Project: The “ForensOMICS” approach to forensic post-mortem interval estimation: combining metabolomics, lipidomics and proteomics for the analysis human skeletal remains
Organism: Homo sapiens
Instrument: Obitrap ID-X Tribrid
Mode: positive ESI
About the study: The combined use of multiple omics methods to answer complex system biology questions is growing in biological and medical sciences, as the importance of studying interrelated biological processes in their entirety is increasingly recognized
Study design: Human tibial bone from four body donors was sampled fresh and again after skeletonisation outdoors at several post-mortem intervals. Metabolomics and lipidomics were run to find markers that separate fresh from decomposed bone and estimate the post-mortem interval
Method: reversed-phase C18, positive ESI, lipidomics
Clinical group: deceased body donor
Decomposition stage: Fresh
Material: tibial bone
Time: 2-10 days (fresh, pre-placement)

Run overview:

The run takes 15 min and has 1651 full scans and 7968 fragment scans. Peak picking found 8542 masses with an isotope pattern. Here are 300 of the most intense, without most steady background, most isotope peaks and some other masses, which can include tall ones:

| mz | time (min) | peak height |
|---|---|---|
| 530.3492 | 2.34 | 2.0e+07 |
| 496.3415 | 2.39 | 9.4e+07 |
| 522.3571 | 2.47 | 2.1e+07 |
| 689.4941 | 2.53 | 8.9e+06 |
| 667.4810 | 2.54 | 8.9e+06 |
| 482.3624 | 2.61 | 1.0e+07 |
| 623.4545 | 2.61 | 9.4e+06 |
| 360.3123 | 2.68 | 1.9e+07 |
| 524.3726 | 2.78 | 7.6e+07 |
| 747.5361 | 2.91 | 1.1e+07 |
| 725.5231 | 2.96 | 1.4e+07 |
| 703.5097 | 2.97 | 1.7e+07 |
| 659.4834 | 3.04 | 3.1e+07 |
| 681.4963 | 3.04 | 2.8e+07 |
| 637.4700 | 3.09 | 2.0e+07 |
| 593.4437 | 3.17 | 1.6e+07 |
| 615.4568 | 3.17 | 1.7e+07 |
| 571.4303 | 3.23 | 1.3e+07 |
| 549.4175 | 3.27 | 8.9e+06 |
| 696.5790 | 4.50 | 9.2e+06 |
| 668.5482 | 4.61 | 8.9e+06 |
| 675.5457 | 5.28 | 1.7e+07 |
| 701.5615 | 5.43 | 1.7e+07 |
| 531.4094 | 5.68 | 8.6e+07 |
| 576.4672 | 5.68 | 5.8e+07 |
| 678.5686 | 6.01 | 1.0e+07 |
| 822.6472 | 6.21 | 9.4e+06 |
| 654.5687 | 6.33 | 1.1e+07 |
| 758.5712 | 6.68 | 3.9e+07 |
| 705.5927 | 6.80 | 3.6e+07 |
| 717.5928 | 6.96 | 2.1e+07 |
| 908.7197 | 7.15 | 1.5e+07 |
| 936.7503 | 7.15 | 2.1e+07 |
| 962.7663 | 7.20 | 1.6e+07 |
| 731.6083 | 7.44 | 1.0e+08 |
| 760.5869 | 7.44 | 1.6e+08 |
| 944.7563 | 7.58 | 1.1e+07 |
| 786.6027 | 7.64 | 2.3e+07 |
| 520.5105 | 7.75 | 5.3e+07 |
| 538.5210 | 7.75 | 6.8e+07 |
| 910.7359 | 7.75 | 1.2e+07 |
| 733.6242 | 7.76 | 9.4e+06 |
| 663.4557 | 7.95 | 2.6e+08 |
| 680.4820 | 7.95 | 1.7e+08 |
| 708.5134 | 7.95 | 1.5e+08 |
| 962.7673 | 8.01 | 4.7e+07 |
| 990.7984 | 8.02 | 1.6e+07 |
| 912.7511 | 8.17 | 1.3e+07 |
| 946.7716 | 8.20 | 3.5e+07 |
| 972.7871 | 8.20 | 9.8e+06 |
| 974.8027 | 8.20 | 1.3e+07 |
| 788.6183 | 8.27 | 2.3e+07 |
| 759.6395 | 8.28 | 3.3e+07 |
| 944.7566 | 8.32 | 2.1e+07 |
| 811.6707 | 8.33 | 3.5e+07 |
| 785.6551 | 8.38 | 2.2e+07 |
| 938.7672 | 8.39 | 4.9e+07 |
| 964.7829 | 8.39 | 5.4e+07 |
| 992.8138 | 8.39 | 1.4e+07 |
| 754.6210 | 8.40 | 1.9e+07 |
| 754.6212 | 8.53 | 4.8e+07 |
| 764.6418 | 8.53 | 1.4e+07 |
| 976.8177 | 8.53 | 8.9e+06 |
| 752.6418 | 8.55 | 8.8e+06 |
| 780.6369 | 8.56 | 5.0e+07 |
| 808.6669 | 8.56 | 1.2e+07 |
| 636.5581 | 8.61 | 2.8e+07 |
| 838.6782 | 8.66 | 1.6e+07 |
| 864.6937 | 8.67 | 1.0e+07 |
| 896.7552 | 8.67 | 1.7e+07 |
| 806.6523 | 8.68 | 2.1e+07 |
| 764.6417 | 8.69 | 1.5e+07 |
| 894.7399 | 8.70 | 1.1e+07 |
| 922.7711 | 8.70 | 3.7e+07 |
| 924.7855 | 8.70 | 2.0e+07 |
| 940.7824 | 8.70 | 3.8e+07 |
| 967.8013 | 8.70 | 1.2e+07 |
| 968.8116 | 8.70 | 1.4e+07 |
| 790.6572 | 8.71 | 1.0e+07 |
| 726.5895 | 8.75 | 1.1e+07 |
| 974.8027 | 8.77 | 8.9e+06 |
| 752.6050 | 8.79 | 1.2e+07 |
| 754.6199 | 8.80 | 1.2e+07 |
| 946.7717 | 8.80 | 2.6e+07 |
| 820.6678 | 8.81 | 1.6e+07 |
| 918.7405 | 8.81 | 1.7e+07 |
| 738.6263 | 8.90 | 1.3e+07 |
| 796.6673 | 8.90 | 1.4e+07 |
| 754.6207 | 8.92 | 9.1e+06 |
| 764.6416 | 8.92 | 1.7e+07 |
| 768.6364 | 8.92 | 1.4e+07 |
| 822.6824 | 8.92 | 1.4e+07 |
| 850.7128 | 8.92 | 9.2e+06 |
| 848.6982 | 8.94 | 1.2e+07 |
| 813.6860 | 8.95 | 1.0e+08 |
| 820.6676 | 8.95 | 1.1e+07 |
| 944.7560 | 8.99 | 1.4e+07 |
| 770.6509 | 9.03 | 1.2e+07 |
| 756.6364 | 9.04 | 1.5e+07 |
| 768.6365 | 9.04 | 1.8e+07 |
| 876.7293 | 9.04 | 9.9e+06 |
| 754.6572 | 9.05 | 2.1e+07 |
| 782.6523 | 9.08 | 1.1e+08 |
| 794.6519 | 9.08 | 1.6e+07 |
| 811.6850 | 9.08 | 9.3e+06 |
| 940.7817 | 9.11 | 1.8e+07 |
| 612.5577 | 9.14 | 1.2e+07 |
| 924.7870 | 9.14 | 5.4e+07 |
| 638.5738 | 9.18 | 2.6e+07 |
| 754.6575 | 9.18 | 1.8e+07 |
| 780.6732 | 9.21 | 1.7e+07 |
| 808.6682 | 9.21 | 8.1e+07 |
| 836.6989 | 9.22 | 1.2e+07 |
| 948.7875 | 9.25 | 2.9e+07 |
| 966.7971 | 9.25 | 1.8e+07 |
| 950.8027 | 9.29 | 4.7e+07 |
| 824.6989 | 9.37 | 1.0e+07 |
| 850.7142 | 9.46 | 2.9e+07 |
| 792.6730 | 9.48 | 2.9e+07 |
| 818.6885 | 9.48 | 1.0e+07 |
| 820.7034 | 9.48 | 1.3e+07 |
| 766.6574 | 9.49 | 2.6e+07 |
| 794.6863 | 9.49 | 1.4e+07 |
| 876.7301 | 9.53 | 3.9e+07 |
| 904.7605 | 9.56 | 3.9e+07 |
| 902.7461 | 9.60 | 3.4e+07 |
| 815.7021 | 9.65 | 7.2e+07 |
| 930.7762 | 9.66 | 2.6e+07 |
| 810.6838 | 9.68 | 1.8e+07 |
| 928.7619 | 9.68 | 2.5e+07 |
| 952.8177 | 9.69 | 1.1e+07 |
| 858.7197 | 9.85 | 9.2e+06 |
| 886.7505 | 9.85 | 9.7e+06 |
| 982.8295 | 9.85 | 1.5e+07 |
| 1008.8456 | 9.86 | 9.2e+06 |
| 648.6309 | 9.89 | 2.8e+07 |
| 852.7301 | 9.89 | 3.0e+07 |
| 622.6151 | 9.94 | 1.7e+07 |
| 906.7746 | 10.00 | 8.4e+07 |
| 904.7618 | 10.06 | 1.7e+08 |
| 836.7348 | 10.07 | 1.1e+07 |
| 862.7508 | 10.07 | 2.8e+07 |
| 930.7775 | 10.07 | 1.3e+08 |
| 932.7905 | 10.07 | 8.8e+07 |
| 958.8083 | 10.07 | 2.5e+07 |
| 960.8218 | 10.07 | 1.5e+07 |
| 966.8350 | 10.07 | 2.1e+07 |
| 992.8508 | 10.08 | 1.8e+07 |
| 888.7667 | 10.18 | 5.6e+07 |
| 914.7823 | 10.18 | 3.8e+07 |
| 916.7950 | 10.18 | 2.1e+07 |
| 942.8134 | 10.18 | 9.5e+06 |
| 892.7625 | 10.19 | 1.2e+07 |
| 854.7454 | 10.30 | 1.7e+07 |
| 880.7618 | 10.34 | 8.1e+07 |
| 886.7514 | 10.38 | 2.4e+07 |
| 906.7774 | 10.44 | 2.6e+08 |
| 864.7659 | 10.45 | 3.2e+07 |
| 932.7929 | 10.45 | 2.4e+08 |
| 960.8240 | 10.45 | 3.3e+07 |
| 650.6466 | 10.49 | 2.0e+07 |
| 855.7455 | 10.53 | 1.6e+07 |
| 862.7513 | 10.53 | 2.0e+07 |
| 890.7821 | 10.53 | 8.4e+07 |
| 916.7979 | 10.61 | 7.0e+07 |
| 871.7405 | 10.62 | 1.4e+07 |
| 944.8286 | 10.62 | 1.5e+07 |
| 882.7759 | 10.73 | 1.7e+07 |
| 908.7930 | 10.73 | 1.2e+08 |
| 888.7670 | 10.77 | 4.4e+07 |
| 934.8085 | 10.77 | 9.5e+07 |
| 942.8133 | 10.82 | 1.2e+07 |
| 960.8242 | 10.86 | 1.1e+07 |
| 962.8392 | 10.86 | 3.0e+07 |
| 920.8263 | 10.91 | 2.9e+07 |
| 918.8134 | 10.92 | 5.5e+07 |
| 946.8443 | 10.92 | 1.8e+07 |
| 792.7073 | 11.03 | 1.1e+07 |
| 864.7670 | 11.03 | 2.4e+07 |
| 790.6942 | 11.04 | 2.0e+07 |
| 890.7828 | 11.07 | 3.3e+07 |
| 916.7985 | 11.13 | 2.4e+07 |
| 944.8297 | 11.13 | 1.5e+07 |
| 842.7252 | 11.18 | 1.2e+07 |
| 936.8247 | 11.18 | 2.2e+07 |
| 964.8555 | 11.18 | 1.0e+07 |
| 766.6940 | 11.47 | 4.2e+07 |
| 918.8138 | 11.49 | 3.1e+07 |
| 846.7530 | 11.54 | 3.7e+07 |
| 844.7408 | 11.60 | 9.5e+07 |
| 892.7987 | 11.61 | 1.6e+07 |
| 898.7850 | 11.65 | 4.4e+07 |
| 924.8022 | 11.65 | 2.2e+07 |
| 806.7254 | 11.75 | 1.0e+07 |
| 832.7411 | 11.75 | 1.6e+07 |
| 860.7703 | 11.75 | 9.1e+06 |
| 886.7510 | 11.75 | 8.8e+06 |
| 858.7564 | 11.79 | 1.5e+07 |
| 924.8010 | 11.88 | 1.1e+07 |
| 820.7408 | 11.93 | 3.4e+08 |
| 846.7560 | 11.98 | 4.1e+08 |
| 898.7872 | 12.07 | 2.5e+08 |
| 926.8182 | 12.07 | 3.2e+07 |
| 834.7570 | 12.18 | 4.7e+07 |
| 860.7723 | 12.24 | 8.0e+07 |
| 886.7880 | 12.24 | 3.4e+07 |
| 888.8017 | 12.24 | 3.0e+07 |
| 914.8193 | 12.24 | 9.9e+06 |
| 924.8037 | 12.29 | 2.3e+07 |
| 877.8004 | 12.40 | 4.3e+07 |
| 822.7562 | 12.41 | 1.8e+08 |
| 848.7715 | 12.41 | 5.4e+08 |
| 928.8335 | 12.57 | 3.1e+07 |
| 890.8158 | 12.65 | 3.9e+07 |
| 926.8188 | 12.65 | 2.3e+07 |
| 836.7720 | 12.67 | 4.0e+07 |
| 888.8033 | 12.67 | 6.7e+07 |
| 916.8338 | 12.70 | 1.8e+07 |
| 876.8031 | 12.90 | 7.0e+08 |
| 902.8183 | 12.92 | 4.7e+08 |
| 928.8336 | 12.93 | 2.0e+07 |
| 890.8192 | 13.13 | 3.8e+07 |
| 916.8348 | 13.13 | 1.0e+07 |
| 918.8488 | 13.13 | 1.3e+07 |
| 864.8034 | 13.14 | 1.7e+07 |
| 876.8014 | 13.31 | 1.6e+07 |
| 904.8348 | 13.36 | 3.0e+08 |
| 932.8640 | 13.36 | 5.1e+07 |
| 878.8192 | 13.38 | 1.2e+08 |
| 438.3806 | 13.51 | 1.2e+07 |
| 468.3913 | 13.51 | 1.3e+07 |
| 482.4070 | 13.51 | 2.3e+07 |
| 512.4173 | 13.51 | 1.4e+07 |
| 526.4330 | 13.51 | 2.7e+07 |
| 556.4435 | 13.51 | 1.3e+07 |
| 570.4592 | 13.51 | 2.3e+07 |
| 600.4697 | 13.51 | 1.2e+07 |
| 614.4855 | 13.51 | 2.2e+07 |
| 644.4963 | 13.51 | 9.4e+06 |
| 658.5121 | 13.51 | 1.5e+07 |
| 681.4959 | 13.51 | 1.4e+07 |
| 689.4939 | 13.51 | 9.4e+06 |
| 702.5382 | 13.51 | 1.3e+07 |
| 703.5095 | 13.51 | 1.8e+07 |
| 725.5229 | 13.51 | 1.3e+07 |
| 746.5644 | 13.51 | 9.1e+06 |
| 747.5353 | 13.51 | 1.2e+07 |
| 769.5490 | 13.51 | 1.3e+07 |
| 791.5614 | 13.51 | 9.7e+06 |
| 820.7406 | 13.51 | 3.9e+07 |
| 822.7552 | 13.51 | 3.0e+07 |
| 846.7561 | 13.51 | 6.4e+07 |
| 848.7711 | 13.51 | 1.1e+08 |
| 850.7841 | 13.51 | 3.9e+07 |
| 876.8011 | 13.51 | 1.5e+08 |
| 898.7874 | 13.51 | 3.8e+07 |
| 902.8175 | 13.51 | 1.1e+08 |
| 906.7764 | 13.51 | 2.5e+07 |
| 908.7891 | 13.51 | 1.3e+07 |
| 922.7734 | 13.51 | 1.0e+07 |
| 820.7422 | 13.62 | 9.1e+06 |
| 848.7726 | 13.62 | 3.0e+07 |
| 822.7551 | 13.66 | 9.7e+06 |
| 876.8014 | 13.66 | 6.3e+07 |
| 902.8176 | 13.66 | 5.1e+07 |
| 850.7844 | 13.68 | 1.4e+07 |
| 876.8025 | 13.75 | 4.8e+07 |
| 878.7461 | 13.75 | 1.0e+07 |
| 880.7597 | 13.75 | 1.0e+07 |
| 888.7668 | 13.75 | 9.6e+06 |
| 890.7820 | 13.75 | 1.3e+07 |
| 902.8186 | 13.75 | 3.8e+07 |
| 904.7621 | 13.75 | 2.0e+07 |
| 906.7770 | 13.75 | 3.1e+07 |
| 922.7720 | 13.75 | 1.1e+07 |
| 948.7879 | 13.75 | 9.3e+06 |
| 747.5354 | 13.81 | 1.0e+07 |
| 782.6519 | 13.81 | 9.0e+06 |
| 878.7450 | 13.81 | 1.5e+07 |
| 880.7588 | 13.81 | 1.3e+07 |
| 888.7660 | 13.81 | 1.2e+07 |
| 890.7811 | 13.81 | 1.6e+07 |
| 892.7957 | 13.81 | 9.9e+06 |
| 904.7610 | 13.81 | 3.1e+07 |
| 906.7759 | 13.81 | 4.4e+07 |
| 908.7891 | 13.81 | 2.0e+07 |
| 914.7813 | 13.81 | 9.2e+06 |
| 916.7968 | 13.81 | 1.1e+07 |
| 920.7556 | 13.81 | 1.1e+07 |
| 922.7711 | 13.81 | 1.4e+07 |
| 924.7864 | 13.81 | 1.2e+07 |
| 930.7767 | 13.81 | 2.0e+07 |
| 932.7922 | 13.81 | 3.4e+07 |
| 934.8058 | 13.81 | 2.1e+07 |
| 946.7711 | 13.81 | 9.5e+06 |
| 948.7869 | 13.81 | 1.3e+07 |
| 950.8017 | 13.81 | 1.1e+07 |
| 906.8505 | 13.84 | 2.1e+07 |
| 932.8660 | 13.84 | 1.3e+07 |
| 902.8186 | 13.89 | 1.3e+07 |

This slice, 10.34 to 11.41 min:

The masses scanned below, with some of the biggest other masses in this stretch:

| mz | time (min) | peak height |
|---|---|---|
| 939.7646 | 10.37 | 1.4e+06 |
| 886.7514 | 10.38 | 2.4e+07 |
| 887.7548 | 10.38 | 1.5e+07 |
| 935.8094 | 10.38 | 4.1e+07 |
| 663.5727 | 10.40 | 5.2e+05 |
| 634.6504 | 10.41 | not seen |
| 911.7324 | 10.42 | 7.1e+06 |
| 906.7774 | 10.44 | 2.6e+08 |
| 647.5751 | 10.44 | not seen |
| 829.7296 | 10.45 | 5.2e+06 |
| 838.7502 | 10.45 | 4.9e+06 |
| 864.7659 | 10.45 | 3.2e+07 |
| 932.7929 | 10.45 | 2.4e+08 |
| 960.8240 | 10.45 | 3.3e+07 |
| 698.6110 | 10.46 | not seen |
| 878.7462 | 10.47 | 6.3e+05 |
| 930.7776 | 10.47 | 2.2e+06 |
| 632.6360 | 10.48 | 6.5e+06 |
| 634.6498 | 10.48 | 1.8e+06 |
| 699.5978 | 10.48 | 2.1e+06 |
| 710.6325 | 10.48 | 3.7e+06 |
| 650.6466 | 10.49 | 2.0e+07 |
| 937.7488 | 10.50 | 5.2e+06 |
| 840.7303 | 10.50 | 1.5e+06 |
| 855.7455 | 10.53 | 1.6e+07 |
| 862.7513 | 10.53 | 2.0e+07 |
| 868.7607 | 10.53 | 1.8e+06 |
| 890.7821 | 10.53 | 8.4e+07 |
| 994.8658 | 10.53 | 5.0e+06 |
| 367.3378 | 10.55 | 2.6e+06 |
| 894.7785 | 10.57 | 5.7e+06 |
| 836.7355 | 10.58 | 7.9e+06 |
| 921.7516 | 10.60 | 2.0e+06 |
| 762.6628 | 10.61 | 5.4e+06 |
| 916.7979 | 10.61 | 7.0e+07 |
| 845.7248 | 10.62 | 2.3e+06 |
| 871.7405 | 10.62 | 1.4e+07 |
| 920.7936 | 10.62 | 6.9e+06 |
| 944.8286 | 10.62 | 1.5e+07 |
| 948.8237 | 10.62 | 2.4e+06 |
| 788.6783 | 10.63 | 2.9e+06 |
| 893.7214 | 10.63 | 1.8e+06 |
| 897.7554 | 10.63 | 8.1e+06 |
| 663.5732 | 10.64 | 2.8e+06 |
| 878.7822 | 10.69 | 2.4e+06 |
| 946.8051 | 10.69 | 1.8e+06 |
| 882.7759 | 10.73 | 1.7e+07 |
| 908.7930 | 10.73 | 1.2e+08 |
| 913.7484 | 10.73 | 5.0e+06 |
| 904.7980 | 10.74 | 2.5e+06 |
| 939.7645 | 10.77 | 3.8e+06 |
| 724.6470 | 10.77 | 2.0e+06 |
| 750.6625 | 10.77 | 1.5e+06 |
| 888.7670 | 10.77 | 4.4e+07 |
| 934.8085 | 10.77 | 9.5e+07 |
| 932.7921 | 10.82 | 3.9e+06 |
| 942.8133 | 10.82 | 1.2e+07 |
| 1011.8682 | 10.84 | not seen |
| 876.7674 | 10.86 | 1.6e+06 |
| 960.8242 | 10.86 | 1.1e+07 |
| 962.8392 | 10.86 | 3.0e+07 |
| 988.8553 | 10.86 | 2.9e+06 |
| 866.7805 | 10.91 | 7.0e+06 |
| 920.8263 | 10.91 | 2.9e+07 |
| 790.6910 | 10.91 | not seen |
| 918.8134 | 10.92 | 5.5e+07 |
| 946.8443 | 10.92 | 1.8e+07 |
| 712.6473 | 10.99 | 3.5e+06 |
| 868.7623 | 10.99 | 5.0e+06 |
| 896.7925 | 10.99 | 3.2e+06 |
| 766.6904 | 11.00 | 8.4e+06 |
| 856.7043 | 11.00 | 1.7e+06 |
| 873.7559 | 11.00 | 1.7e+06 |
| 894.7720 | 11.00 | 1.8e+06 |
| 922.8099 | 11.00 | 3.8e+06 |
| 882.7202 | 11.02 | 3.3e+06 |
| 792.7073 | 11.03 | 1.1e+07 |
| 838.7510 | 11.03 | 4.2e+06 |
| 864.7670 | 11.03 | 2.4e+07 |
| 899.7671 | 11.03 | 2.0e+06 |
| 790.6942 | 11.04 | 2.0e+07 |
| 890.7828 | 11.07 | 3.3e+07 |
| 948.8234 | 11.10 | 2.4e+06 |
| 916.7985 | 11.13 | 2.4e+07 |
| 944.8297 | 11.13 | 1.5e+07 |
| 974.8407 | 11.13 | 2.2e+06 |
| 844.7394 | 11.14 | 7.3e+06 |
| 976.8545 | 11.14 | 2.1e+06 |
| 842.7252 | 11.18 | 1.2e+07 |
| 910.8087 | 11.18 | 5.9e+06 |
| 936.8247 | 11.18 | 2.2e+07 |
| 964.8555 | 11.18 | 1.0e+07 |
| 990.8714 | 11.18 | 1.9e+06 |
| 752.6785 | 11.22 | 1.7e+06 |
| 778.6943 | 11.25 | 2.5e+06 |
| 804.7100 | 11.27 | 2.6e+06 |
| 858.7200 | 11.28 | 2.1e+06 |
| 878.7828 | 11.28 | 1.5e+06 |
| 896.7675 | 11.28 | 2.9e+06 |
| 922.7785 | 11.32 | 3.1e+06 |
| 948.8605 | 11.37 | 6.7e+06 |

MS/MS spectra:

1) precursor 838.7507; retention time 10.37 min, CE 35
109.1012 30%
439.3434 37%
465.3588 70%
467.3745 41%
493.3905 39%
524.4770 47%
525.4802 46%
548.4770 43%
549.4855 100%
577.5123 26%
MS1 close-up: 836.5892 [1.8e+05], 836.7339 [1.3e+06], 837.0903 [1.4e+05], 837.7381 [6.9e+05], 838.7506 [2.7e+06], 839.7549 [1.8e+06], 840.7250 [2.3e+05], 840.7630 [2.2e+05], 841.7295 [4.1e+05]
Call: Tentative composition C51H100NO7+.

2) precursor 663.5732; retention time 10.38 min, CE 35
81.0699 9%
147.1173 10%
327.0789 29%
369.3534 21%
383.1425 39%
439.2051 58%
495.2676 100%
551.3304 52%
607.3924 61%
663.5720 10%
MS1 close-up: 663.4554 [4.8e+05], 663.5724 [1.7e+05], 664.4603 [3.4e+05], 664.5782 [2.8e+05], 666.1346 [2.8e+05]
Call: Low-mass fragments fit 147.1173 C11H15+, 81.0699 C6H9+. The spectrum may be mixed.

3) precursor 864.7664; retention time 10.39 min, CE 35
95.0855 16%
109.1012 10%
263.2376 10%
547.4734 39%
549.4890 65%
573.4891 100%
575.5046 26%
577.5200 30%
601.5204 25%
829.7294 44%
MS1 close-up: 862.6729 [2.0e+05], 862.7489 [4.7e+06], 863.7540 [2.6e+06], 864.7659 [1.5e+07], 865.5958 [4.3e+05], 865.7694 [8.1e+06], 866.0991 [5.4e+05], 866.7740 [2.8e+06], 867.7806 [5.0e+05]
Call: Ion formula C53H102NO7+; adduct and structure open. Class: Glycerolipids.
Peak formulas, by exact mass:
- 95.0855: C7H11+
- 109.1012: C8H13+
- 263.2376: C18H31O+
- 547.4734: C35H63O4+
- 549.4890: C35H65O4+
- 575.5046: C37H67O4+
- 577.5200: C37H69O4+
- 829.7294: C53H97O6+ loss of H2O + NH3

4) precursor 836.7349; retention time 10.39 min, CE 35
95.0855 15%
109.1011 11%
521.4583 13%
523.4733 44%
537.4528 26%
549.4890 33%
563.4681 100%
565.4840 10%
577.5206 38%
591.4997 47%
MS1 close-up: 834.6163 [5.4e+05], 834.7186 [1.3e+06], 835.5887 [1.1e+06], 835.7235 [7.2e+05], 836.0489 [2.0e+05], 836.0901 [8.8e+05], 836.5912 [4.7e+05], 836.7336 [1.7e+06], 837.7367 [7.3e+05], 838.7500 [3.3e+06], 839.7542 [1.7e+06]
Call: Tentative composition C51H98NO7+.
Peak formulas, by exact mass:
- 95.0855: C7H11+
- 109.1011: C8H13+
- 521.4583: C33H61O4+
- 523.4733: C33H63O4+
- 537.4528: C33H61O5+
- 549.4890: C35H65O4+
- 563.4681: C35H63O5+
- 565.4840: C35H65O5+
- 577.5206: C37H69O4+
- 591.4997: C37H67O5+

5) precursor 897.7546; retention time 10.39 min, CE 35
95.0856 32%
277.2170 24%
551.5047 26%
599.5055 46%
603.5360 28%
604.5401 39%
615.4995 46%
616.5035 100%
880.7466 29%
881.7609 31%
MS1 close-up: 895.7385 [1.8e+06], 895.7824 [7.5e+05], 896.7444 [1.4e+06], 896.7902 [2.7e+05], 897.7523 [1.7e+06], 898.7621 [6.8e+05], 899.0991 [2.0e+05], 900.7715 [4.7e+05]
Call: Tentative composition C55H102NaO7+.
Peak formulas, by exact mass:
- 95.0856: C7H11+
- 277.2170: C18H29O2+
- 551.5047: C35H67O4+
- 599.5055: C39H67O4+
- 603.5360: C39H71O4+
- 615.4995: C39H67O5+
- 880.7466: C55H101NaO6+•

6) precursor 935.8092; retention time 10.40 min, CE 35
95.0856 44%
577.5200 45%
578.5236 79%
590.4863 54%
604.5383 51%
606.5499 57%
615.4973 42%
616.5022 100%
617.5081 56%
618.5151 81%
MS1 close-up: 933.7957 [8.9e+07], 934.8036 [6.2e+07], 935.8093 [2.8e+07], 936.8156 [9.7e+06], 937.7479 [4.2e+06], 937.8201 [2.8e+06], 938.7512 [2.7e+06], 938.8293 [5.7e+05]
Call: Tentative composition C61H107O6+.

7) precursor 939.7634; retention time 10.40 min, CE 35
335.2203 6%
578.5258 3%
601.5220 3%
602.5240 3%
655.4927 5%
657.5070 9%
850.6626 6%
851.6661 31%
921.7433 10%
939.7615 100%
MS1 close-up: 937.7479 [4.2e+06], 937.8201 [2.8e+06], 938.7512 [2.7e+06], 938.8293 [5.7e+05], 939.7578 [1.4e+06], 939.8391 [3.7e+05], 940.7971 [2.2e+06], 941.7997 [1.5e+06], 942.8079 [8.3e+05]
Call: Tentative composition C57H104NaO8+. Another ion of the same compound would help confirm this.

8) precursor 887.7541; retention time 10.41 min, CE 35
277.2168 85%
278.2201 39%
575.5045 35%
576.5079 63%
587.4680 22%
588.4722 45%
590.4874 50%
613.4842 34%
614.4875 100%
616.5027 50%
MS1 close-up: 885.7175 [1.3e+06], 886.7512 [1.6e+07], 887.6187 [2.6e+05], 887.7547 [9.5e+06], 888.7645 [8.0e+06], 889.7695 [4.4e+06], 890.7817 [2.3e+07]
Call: Ion formula C55H100NO7+; adduct and structure open. The selected precursor is its M+1 isotope peak.

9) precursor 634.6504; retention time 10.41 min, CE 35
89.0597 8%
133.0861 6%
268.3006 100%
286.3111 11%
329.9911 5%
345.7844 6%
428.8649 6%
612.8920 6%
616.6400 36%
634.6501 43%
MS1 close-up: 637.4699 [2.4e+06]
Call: Ion formula C42H84NO2+; adduct and structure open.
Peak formulas, by exact mass:
- 268.3006: C18H38N+
- 286.3111: C18H40NO+
- 616.6400: C42H82NO+ loss of H2O
- 634.6501: C42H84NO2+ (precursor)

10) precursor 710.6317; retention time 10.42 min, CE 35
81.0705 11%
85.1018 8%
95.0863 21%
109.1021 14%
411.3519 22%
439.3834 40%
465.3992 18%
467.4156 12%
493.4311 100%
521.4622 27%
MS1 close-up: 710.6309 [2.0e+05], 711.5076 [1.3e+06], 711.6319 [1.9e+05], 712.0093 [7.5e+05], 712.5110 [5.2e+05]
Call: Ion formula C43H84NO6+; adduct and structure open. This scan alone may not settle the call.

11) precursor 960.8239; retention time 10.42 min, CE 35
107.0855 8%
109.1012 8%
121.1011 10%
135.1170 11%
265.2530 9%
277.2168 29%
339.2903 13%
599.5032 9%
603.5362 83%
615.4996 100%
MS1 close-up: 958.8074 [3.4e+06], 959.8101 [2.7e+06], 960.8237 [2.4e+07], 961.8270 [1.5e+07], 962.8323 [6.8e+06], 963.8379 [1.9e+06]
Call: Tentative composition C59H110NO8+.
Peak formulas, by exact mass:
- 107.0855: C8H11+
- 109.1012: C8H13+
- 265.2530: C18H33O+
- 277.2168: C18H29O2+
- 339.2903: C21H39O3+
- 599.5032: C39H67O4+
- 603.5362: C39H71O4+
- 615.4996: C39H67O5+

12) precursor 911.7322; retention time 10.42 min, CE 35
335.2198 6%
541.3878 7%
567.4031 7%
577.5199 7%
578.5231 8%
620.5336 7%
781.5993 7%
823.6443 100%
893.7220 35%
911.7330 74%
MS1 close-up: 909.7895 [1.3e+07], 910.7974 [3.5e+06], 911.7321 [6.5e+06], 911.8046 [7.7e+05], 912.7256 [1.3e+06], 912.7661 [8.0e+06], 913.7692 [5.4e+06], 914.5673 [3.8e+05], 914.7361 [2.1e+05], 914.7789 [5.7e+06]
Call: Tentative composition C55H100NaO8+.
Peak formulas, by exact mass:
- 335.2198: C18H32NaO4+
- 541.3878: C32H54NaO5+
- 567.4031: C34H56NaO5+
- 577.5199: C37H69O4+
- 823.6443: C50H88NaO7+ loss of C5H12O
- 893.7220: C55H98NaO7+ loss of H2O
- 911.7330: C55H100NaO8+ (precursor)

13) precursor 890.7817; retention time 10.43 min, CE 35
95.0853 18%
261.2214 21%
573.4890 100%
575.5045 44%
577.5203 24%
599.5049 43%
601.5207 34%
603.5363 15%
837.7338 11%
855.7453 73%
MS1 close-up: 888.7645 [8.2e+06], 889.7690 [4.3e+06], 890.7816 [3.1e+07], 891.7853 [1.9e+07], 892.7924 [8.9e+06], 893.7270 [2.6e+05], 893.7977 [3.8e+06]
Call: C55H104NO7+; most likely C55H100O7 as [M+NH4]+. No structure assigned. Class: Glycerolipids.
Peak formulas, by exact mass:
- 95.0853: C7H11+
- 261.2214: C18H29O+
- 573.4890: C37H65O4+
- 575.5045: C37H67O4+
- 577.5203: C37H69O4+
- 601.5207: C39H69O4+
- 603.5363: C39H71O4+
- 837.7338: C55H97O5+ loss of 2 H2O + NH3
- 855.7453: C55H99O6+ loss of H2O + NH3

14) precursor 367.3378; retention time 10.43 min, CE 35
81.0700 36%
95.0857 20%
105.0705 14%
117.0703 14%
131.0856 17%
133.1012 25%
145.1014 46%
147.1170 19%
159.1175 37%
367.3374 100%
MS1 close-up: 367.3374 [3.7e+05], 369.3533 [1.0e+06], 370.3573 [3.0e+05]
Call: Tentative composition C27H43+.
Peak formulas, by exact mass:
- 81.0700: C6H9+
- 95.0857: C7H11+
- 105.0705: C8H9+
- 117.0703: C9H9+
- 131.0856: C10H11+
- 133.1012: C10H13+
- 145.1014: C11H13+
- 147.1170: C11H15+
- 159.1175: C12H15+
- 367.3374: C27H43+ (precursor)
Candidates for C27H46O2 [M+H-2H2O]+, with the chance of each:
- 4beta-hydroxy-cholesterol (LMST01010014), CC(C)CCCC(C)C1CCC2C3CC=C4C(O)C(O)CCC4(C)C3CCC12C: 15%
- 20S-Hydroxycholesterol, CC(C)CCCC(C)(O)C1CCC2C3CC=C4CC(O)CCC4(C)C3CCC21C: 7%
- 7alpha-Hydroxycholesterol, CC(C)CCCC(C)C1CCC2C3C(O)C=C4CC(O)CCC4(C)C3CCC12C: 3%
- none of these: 75%

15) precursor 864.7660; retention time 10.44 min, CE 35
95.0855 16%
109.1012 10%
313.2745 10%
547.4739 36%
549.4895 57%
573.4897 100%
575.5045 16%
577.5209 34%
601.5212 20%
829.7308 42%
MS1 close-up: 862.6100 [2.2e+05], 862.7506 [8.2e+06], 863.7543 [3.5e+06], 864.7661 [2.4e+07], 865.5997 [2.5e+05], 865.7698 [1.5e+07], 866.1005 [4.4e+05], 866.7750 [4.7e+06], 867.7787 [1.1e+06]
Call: Ion formula C53H102NO7+; adduct and structure open. Class: Glycerolipids.
Peak formulas, by exact mass:
- 95.0855: C7H11+
- 109.1012: C8H13+
- 313.2745: C19H37O3+
- 547.4739: C35H63O4+
- 549.4895: C35H65O4+
- 575.5045: C37H67O4+
- 577.5209: C37H69O4+
- 829.7308: C53H97O6+ loss of H2O + NH3

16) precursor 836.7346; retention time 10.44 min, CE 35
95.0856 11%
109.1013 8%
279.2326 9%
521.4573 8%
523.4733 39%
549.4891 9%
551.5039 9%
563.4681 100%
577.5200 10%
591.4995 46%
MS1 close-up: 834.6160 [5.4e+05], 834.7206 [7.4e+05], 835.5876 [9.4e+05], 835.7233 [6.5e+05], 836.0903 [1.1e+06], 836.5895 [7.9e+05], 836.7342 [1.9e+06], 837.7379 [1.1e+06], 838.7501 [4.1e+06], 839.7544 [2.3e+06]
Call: Tentative composition C51H98NO7+. The spectrum may be mixed.
Peak formulas, by exact mass:
- 95.0856: C7H11+
- 109.1013: C8H13+
- 279.2326: C18H31O2+
- 521.4573: C33H61O4+
- 523.4733: C33H63O4+
- 549.4891: C35H65O4+
- 551.5039: C35H67O4+
- 563.4681: C35H63O5+
- 577.5200: C37H69O4+
- 591.4995: C37H67O5+

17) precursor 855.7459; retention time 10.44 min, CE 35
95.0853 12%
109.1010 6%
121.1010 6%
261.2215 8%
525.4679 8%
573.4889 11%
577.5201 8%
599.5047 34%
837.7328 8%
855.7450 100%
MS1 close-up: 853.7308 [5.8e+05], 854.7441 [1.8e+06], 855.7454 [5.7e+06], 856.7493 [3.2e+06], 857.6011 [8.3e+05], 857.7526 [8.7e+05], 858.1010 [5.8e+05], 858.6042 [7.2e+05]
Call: Appears at about the same time as scan 13, and together they fit one molecule, C55H100O7, as [M+NH4]+ there and [M+H-H2O]+ here. That would make the ion C55H99O6+.
Peak formulas, by exact mass:
- 95.0853: C7H11+
- 109.1010: C8H13+
- 261.2215: C18H29O+
- 525.4679: C36H61O2+
- 573.4889: C37H65O4+
- 577.5201: C37H69O4+
- 599.5047: C39H67O4+
- 837.7328: C55H97O5+ loss of H2O
- 855.7450: C55H99O6+ (precursor)

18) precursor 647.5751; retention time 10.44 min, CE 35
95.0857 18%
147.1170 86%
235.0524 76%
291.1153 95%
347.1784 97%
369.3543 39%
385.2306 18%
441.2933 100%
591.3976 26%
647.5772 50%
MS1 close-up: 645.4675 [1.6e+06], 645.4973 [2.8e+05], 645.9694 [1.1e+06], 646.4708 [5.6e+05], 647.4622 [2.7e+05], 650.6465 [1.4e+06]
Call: Tentative composition C45H75O2+. This scan alone may not settle the call.

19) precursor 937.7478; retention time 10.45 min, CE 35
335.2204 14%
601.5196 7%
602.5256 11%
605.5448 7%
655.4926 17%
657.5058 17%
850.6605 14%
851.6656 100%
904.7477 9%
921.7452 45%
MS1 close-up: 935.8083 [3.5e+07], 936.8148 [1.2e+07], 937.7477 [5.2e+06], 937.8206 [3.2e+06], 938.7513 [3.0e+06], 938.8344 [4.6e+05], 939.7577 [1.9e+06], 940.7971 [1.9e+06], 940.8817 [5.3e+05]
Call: Tentative composition C57H102NaO8+. This scan alone may not settle the call.

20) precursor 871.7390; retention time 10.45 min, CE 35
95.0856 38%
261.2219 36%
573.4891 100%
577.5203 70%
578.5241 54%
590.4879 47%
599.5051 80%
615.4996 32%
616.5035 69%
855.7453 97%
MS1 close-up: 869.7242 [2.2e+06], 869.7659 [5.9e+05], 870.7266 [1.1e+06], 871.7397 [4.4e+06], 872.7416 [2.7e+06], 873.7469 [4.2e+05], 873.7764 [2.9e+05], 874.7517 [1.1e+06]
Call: C55H99O7+; most likely C55H98O7 as [M+H]+. No structure assigned. This scan alone may not settle the call.
Peak formulas, by exact mass:
- 95.0856: C7H11+
- 261.2219: C18H29O+
- 573.4891: C37H65O4+
- 577.5203: C37H69O4+
- 599.5051: C39H67O4+
- 615.4996: C39H67O5+

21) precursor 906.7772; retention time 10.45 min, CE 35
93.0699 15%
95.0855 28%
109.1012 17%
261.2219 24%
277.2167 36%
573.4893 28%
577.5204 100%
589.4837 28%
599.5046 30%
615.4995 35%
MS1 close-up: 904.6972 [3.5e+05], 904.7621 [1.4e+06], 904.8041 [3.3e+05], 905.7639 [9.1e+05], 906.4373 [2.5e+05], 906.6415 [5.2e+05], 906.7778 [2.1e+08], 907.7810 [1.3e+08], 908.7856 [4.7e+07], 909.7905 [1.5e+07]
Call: Tentative composition C55H104NO8+.
Peak formulas, by exact mass:
- 93.0699: C7H9+
- 95.0855: C7H11+
- 109.1012: C8H13+
- 261.2219: C18H29O+
- 277.2167: C18H29O2+
- 573.4893: C37H65O4+
- 577.5204: C37H69O4+
- 589.4837: C37H65O5+

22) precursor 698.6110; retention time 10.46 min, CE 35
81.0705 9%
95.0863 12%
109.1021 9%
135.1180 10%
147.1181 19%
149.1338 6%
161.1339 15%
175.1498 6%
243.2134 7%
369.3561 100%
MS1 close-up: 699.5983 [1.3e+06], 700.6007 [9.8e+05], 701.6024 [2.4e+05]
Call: Low-mass fragments fit 95.0863 C7H11+, 81.0705 C6H9+.

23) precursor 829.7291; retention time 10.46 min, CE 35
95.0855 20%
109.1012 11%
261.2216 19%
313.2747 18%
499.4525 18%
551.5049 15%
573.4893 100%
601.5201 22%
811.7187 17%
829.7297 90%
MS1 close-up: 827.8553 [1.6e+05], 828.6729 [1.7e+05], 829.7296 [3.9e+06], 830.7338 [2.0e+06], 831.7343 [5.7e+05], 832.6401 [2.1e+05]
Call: Appears at about the same time as scan 3, whose fragments include this mass, so it may be a piece formed before the scan. From this scan alone: C53H97O6+; most likely C53H96O6 as [M+H]+. No structure assigned.
Peak formulas, by exact mass:
- 95.0855: C7H11+
- 109.1012: C8H13+
- 261.2216: C18H29O+
- 313.2747: C19H37O3+
- 499.4525: C34H59O2+
- 551.5049: C35H67O4+
- 573.4893: C37H65O4+
- 601.5201: C39H69O4+
- 811.7187: C53H95O5+ loss of H2O
- 829.7297: C53H97O6+ (precursor)

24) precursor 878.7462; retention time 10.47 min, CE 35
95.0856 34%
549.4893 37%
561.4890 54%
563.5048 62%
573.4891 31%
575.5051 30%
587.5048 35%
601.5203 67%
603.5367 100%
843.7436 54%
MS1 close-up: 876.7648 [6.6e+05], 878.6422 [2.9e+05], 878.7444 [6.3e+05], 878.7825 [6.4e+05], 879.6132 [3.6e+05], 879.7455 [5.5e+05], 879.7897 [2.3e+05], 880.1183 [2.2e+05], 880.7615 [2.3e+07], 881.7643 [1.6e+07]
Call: Low-mass fragments fit 95.0856 C7H11+. The spectrum may be mixed.

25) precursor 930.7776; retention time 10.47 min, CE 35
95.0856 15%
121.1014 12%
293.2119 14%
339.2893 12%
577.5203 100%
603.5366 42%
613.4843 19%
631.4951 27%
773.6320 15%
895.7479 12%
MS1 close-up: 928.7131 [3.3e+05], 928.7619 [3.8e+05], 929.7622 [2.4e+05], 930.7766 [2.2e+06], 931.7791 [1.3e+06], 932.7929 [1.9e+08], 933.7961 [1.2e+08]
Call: Tentative composition C57H104NO8+.
Peak formulas, by exact mass:
- 95.0856: C7H11+
- 293.2119: C18H29O3+
- 339.2893: C21H39O3+
- 577.5203: C37H69O4+
- 603.5366: C39H71O4+
- 613.4843: C39H65O5+
- 631.4951: C39H67O6+
- 773.6320: C48H85O7+

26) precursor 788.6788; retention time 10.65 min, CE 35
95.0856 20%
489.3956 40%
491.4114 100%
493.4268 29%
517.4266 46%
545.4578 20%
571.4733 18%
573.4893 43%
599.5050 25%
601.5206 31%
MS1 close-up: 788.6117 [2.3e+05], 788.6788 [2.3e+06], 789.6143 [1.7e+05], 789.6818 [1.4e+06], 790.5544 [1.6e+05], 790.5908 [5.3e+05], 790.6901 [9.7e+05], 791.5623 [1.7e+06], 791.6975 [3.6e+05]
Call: triacylglycerol; TG 46:4; C49H86O6; [M+NH4]+.
Peak formulas, by exact mass:
- 95.0856: C7H11+
- 489.3956: C31H53O4+
- 491.4114: C31H55O4+
- 493.4268: C31H57O4+
- 517.4266: C33H57O4+
- 545.4578: C35H61O4+
- 571.4733: C37H63O4+
- 573.4893: C37H65O4+
- 599.5050: C39H67O4+
- 601.5206: C39H69O4+

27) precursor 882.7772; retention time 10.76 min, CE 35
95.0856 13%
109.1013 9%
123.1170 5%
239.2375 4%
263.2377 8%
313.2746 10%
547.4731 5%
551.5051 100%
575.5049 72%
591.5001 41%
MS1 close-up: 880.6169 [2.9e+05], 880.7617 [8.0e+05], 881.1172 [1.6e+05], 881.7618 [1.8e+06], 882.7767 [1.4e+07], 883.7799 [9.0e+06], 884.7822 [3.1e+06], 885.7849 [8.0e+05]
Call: Tentative composition C53H104NO8+.
Peak formulas, by exact mass:
- 95.0856: C7H11+
- 109.1013: C8H13+
- 123.1170: C9H15+
- 239.2375: C16H31O+
- 263.2377: C18H31O+
- 313.2746: C19H37O3+
- 551.5051: C35H67O4+

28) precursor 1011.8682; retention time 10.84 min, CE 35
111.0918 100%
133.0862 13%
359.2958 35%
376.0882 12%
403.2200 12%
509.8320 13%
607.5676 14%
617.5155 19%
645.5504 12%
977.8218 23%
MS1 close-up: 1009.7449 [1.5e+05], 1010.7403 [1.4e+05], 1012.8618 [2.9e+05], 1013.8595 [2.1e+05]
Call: Low-mass fragments fit 133.0862 C6H13O3+, 111.0918 C6H11N2+.

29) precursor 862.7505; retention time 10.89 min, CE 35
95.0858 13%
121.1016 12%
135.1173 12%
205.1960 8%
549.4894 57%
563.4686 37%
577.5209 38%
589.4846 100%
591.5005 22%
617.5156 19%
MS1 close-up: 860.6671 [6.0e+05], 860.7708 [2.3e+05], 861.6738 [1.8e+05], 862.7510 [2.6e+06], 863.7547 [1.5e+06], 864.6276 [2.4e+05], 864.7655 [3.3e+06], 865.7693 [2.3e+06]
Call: Tentative composition C53H100NO7+.
Peak formulas, by exact mass:
- 95.0858: C7H11+
- 205.1960: C15H25+
- 549.4894: C35H65O4+
- 563.4686: C35H63O5+
- 577.5209: C37H69O4+
- 589.4846: C37H65O5+
- 591.5005: C37H67O5+
- 617.5156: C39H69O5+

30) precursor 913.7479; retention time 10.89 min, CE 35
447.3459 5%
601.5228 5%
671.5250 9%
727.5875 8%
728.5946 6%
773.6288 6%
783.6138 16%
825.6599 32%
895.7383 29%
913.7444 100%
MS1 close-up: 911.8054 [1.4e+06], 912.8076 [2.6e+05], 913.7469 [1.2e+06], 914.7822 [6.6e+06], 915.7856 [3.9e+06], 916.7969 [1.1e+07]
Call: Tentative composition C55H102NaO8+.
Peak formulas, by exact mass:
- 671.5250: C40H72NaO6+
- 727.5875: C44H80NaO6+
- 728.5946: C44H81NaO6+•
- 783.6138: C47H84NaO7+
- 825.6599: C50H90NaO7+ loss of C5H12O
- 895.7383: C55H100NaO7+ loss of H2O
- 913.7444: C55H102NaO8+ (precursor)

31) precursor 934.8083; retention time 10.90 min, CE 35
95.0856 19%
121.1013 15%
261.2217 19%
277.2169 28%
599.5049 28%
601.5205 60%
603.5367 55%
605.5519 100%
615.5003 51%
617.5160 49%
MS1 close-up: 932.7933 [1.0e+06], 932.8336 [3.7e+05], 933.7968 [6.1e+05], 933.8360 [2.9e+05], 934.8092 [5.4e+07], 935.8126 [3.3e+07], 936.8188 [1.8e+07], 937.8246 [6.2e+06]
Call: Tentative composition C57H108NO8+.
Peak formulas, by exact mass:
- 95.0856: C7H11+
- 261.2217: C18H29O+
- 277.2169: C18H29O2+
- 601.5205: C39H69O4+
- 603.5367: C39H71O4+
- 605.5519: C39H73O4+
- 617.5160: C39H69O5+

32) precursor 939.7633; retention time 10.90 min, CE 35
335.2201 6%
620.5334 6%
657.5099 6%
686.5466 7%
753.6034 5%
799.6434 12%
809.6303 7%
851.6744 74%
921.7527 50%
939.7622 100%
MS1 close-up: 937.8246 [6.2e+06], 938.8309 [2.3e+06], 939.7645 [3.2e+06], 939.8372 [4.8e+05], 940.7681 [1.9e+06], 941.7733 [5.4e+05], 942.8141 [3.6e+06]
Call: Tentative composition C57H104NaO8+.
Peak formulas, by exact mass:
- 335.2201: C18H32NaO4+
- 657.5099: C41H69O6+
- 753.6034: C46H82NaO6+
- 809.6303: C49H86NaO7+
- 851.6744: C52H92NaO7+ loss of C5H12O
- 921.7527: C57H102NaO7+ loss of H2O
- 939.7622: C57H104NaO8+ (precursor)

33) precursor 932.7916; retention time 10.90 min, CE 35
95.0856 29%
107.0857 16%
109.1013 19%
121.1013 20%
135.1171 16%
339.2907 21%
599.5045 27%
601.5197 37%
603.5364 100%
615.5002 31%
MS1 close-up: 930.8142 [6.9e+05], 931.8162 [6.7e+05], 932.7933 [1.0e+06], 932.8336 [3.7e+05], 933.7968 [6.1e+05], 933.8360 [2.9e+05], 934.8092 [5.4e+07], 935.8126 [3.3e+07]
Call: C57H106NO8+; most likely C57H102O8 as [M+NH4]+. No structure assigned.
Peak formulas, by exact mass:
- 95.0856: C7H11+
- 107.0857: C8H11+
- 109.1013: C8H13+
- 339.2907: C21H39O3+
- 599.5045: C39H67O4+
- 601.5197: C39H69O4+
- 603.5364: C39H71O4+
- 615.5002: C39H67O5+

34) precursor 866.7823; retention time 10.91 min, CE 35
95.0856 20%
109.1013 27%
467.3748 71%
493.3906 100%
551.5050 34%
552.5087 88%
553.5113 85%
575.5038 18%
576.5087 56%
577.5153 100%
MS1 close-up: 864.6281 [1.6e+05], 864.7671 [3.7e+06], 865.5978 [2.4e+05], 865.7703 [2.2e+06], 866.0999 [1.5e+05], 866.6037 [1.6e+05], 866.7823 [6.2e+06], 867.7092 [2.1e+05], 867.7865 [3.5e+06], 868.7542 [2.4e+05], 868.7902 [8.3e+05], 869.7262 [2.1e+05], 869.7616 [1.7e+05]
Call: Tentative composition C53H104NO7+.

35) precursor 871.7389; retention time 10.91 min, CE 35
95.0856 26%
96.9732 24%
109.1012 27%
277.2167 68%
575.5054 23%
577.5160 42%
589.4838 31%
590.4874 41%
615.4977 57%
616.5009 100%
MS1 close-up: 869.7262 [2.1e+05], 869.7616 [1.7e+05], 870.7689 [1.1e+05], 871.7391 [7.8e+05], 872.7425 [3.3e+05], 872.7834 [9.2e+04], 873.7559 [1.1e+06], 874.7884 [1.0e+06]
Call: Tentative composition C55H99O7+. This scan alone may not settle the call.

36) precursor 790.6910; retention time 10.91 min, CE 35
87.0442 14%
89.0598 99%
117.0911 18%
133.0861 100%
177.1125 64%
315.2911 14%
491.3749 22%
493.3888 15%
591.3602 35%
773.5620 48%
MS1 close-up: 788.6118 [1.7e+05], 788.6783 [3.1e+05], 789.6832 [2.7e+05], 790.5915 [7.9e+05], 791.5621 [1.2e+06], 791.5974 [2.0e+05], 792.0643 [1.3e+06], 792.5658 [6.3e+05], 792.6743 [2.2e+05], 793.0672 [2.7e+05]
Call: Tentative composition C49H92NO6+.
Peak formulas, by exact mass:
- 87.0442: C4H7O2+
- 117.0911: C6H13O2+
- 315.2911: C22H37N+•
- 491.3749: C30H51O5+
- 493.3888: C30H53O5+

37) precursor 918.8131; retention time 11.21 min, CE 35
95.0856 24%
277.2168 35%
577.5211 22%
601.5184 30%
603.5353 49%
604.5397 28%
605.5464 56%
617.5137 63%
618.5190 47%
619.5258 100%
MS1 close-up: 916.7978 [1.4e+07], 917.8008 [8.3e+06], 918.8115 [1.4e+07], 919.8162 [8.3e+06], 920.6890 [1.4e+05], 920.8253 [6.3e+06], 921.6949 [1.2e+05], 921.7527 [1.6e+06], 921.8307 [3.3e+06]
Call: Ion formula C57H108NO7+; adduct and structure open. Class: Glycerolipids.
Peak formulas, by exact mass:
- 95.0856: C7H11+
- 277.2168: C18H29O2+
- 577.5211: C37H69O4+
- 601.5184: C39H69O4+
- 603.5353: C39H71O4+
- 617.5137: C39H69O5+

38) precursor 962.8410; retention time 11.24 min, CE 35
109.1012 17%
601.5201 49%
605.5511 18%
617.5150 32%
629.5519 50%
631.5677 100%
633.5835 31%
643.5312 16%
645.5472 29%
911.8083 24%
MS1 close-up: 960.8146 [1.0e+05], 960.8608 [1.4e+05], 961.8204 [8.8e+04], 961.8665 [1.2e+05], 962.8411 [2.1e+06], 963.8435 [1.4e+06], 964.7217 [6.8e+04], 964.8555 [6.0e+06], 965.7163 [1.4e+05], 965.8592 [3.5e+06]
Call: Tentative composition C59H112NO8+.
Peak formulas, by exact mass:
- 109.1012: C8H13+
- 601.5201: C39H69O4+
- 605.5511: C39H73O4+
- 617.5150: C39H69O5+
- 629.5519: C41H73O4+
- 631.5677: C41H75O4+
- 633.5835: C41H77O4+
- 645.5472: C41H73O5+

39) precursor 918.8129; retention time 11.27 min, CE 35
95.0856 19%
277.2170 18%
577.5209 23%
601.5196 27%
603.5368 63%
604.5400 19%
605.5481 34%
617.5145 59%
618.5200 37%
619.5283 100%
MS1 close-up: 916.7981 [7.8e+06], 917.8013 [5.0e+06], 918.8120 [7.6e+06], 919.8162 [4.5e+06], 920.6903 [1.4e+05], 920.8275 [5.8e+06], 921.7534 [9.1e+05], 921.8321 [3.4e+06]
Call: Tentative composition C57H108NO7+.
Peak formulas, by exact mass:
- 95.0856: C7H11+
- 277.2170: C18H29O2+
- 577.5209: C37H69O4+
- 601.5196: C39H69O4+
- 603.5368: C39H71O4+
- 617.5145: C39H69O5+
- 618.5200: C39H70O5+•
- 619.5283: C39H71O5+

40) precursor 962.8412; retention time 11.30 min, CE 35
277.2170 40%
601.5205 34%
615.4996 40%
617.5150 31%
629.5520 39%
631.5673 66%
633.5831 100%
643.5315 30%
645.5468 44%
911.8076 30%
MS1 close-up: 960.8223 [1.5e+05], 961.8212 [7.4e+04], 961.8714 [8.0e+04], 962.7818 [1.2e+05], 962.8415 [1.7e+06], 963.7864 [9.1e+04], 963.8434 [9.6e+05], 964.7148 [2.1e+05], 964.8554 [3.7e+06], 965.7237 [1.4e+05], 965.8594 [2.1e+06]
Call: Tentative composition C59H112NO8+.
Peak formulas, by exact mass:
- 277.2170: C18H29O2+
- 601.5205: C39H69O4+
- 617.5150: C39H69O5+
- 629.5520: C41H73O4+
- 631.5673: C41H75O4+
- 633.5831: C41H77O4+
- 645.5468: C41H73O5+

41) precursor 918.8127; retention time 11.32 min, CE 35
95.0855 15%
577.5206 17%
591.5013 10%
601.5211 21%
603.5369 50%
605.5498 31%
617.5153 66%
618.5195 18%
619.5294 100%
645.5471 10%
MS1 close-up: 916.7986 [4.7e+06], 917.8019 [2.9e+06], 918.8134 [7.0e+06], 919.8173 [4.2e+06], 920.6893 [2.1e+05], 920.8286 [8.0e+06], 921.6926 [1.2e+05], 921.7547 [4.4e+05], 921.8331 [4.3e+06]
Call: Tentative composition C57H108NO7+.
Peak formulas, by exact mass:
- 95.0855: C7H11+
- 577.5206: C37H69O4+
- 591.5013: C37H67O5+
- 601.5211: C39H69O4+
- 603.5369: C39H71O4+
- 605.5498: C39H73O4+
- 617.5153: C39H69O5+
- 619.5294: C39H71O5+
- 645.5471: C41H73O5+

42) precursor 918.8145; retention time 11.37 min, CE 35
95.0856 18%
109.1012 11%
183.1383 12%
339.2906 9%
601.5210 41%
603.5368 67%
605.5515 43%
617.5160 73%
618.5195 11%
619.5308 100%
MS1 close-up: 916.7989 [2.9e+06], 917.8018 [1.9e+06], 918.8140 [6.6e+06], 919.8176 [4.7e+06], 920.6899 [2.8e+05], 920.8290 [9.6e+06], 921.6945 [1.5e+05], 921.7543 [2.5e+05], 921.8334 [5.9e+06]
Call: C57H108NO7+; most likely C57H104O7 as [M+NH4]+. No structure assigned. Class: Glycerolipids.
Peak formulas, by exact mass:
- 95.0856: C7H11+
- 109.1012: C8H13+
- 183.1383: C11H19O2+
- 339.2906: C21H39O3+
- 601.5210: C39H69O4+
- 603.5368: C39H71O4+
- 605.5515: C39H73O4+
- 617.5160: C39H69O5+
- 619.5308: C39H71O5+

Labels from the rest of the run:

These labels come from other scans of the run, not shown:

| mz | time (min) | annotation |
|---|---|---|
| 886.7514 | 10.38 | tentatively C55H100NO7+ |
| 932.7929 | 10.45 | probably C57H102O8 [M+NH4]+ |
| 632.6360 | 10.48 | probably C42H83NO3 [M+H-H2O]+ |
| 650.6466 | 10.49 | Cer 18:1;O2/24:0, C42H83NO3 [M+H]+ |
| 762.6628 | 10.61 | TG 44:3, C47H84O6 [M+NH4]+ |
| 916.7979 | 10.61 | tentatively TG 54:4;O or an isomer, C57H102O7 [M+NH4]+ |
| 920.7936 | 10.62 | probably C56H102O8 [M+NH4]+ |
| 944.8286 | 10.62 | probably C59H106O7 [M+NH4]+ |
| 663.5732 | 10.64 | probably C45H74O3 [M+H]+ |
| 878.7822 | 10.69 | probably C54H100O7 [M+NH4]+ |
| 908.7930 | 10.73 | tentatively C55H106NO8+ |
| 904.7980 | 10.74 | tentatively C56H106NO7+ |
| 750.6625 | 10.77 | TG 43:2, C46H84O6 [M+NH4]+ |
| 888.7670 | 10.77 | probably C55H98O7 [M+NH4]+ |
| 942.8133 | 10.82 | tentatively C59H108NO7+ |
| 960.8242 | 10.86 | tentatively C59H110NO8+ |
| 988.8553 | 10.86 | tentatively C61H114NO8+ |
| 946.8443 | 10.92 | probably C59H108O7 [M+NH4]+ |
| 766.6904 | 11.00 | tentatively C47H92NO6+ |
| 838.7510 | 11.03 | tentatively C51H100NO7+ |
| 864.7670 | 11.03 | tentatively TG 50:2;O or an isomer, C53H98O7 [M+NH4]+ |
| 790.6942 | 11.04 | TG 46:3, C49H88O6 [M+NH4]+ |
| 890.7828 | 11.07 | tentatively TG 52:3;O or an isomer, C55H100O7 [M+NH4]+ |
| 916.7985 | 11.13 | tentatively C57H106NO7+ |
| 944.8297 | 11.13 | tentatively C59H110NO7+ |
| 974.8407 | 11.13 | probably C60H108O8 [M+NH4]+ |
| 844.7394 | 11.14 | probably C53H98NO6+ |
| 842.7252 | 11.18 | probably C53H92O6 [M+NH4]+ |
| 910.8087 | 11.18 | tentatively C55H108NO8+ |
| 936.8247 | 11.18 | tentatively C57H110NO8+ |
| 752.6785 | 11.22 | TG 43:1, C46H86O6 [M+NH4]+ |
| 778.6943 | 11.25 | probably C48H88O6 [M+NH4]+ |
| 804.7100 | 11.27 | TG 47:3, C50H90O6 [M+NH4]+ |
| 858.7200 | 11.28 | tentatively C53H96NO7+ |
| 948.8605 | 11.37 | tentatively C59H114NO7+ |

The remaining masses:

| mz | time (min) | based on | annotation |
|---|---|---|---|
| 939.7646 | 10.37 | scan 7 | tentatively C57H104NaO8+ |
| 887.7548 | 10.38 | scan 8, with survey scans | probably an isotope peak of 886.7514 |
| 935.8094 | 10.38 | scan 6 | tentatively C61H107O6+ |
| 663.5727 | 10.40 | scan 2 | unlabelled |
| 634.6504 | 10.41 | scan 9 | C42H84NO2+ (not in the survey scan, so doubtful) |
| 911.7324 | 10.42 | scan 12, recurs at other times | tentatively C55H100NaO8+ (perhaps background, or a peak's tail) |
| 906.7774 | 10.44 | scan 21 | tentatively C55H104NO8+ |
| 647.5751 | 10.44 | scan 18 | tentatively C45H75O2+ (not in the survey scan, so doubtful) |
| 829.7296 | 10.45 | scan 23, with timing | C53H97O6+, probably an in-source fragment of the molecule that gives 864.7659 (C53H102NO7+) |
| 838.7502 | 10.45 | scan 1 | tentatively C51H100NO7+ |
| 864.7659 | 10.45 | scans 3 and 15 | C53H102NO7+ |
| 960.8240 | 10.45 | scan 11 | tentatively C59H110NO8+ |
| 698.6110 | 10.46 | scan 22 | unlabelled |
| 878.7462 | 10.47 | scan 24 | unlabelled |
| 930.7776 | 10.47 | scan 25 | tentatively C57H104NO8+ |
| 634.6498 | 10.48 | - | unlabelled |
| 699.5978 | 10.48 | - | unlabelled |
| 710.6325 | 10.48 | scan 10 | probably C43H84NO6+ |
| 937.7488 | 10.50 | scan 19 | tentatively C57H102NaO8+ |
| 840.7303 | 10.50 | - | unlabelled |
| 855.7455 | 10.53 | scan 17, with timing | probably [M+H-H2O]+ of the molecule that gives 890.7821 (C55H100O7) |
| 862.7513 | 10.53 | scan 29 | tentatively C53H100NO7+ |
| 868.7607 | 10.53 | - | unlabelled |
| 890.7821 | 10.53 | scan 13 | probably C55H100O7 [M+NH4]+ |
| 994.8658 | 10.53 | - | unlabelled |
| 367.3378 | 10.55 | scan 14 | tentatively C27H43+ |
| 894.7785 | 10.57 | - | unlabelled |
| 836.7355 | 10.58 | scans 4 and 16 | tentatively C51H98NO7+ |
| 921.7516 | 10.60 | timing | probably [M+Na]+ of the molecule that gives 916.7979 (tentatively TG 54:4;O or an isomer) |
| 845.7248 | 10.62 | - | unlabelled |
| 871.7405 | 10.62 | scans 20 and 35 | probably C55H98O7 [M+H]+ |
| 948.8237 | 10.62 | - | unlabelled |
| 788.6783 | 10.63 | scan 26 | TG 46:4, C49H86O6 [M+NH4]+ |
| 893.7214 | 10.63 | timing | probably [M+Na]+ of the molecule that gives 871.7405 (C55H98O7) |
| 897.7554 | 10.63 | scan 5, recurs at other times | tentatively C55H102NaO7+ (perhaps background, or a peak's tail) |
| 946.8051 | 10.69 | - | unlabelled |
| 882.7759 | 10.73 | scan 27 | tentatively C53H104NO8+ |
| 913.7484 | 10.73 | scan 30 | tentatively C55H102NaO8+ |
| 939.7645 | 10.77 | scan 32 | tentatively C57H104NaO8+ |
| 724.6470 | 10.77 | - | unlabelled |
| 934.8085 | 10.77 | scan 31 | tentatively C57H108NO8+ |
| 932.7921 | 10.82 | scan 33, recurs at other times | probably C57H102O8 [M+NH4]+ (perhaps background, or a peak's tail) |
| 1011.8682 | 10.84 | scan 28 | unlabelled |
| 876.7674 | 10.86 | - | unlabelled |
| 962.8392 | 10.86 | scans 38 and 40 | tentatively C59H112NO8+ |
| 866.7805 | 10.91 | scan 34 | tentatively C53H104NO7+ |
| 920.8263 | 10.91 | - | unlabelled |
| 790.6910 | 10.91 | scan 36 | tentatively C49H92NO6+ (not in the survey scan, so doubtful) |
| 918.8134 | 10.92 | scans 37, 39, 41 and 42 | probably C57H104O7 [M+NH4]+ |
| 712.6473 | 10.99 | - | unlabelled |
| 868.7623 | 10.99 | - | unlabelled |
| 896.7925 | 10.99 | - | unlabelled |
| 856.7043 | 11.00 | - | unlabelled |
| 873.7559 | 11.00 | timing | probably [M+H]+ of the molecule that gives 890.7828 (tentatively TG 52:3;O or an isomer) |
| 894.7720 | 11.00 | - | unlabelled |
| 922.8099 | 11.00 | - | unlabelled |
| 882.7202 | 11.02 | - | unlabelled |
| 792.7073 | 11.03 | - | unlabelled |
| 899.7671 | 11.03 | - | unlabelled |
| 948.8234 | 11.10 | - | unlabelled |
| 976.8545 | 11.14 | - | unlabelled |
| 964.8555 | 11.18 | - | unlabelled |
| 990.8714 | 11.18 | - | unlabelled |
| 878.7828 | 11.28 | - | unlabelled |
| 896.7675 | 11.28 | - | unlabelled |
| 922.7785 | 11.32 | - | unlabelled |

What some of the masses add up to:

- At 10.53 min, 2 masses probably come from one molecule, C55H100O7: 890.7821 [M+NH4]+ and 855.7455 [M+H-H2O]+.
- At 10.61 min, 2 masses probably come from one molecule, tentatively TG 54:4;O or an isomer (C57H102O7): 916.7979 [M+NH4]+ and 921.7516 [M+Na]+.
- At 10.62 min, 2 masses probably come from one molecule, C55H98O7: 871.7405 [M+H]+ and 893.7214 [M+Na]+.
- At 11.07 min, 2 masses probably come from one molecule, tentatively TG 52:3;O or an isomer (C55H100O7): 890.7828 [M+NH4]+ and 873.7559 [M+H]+.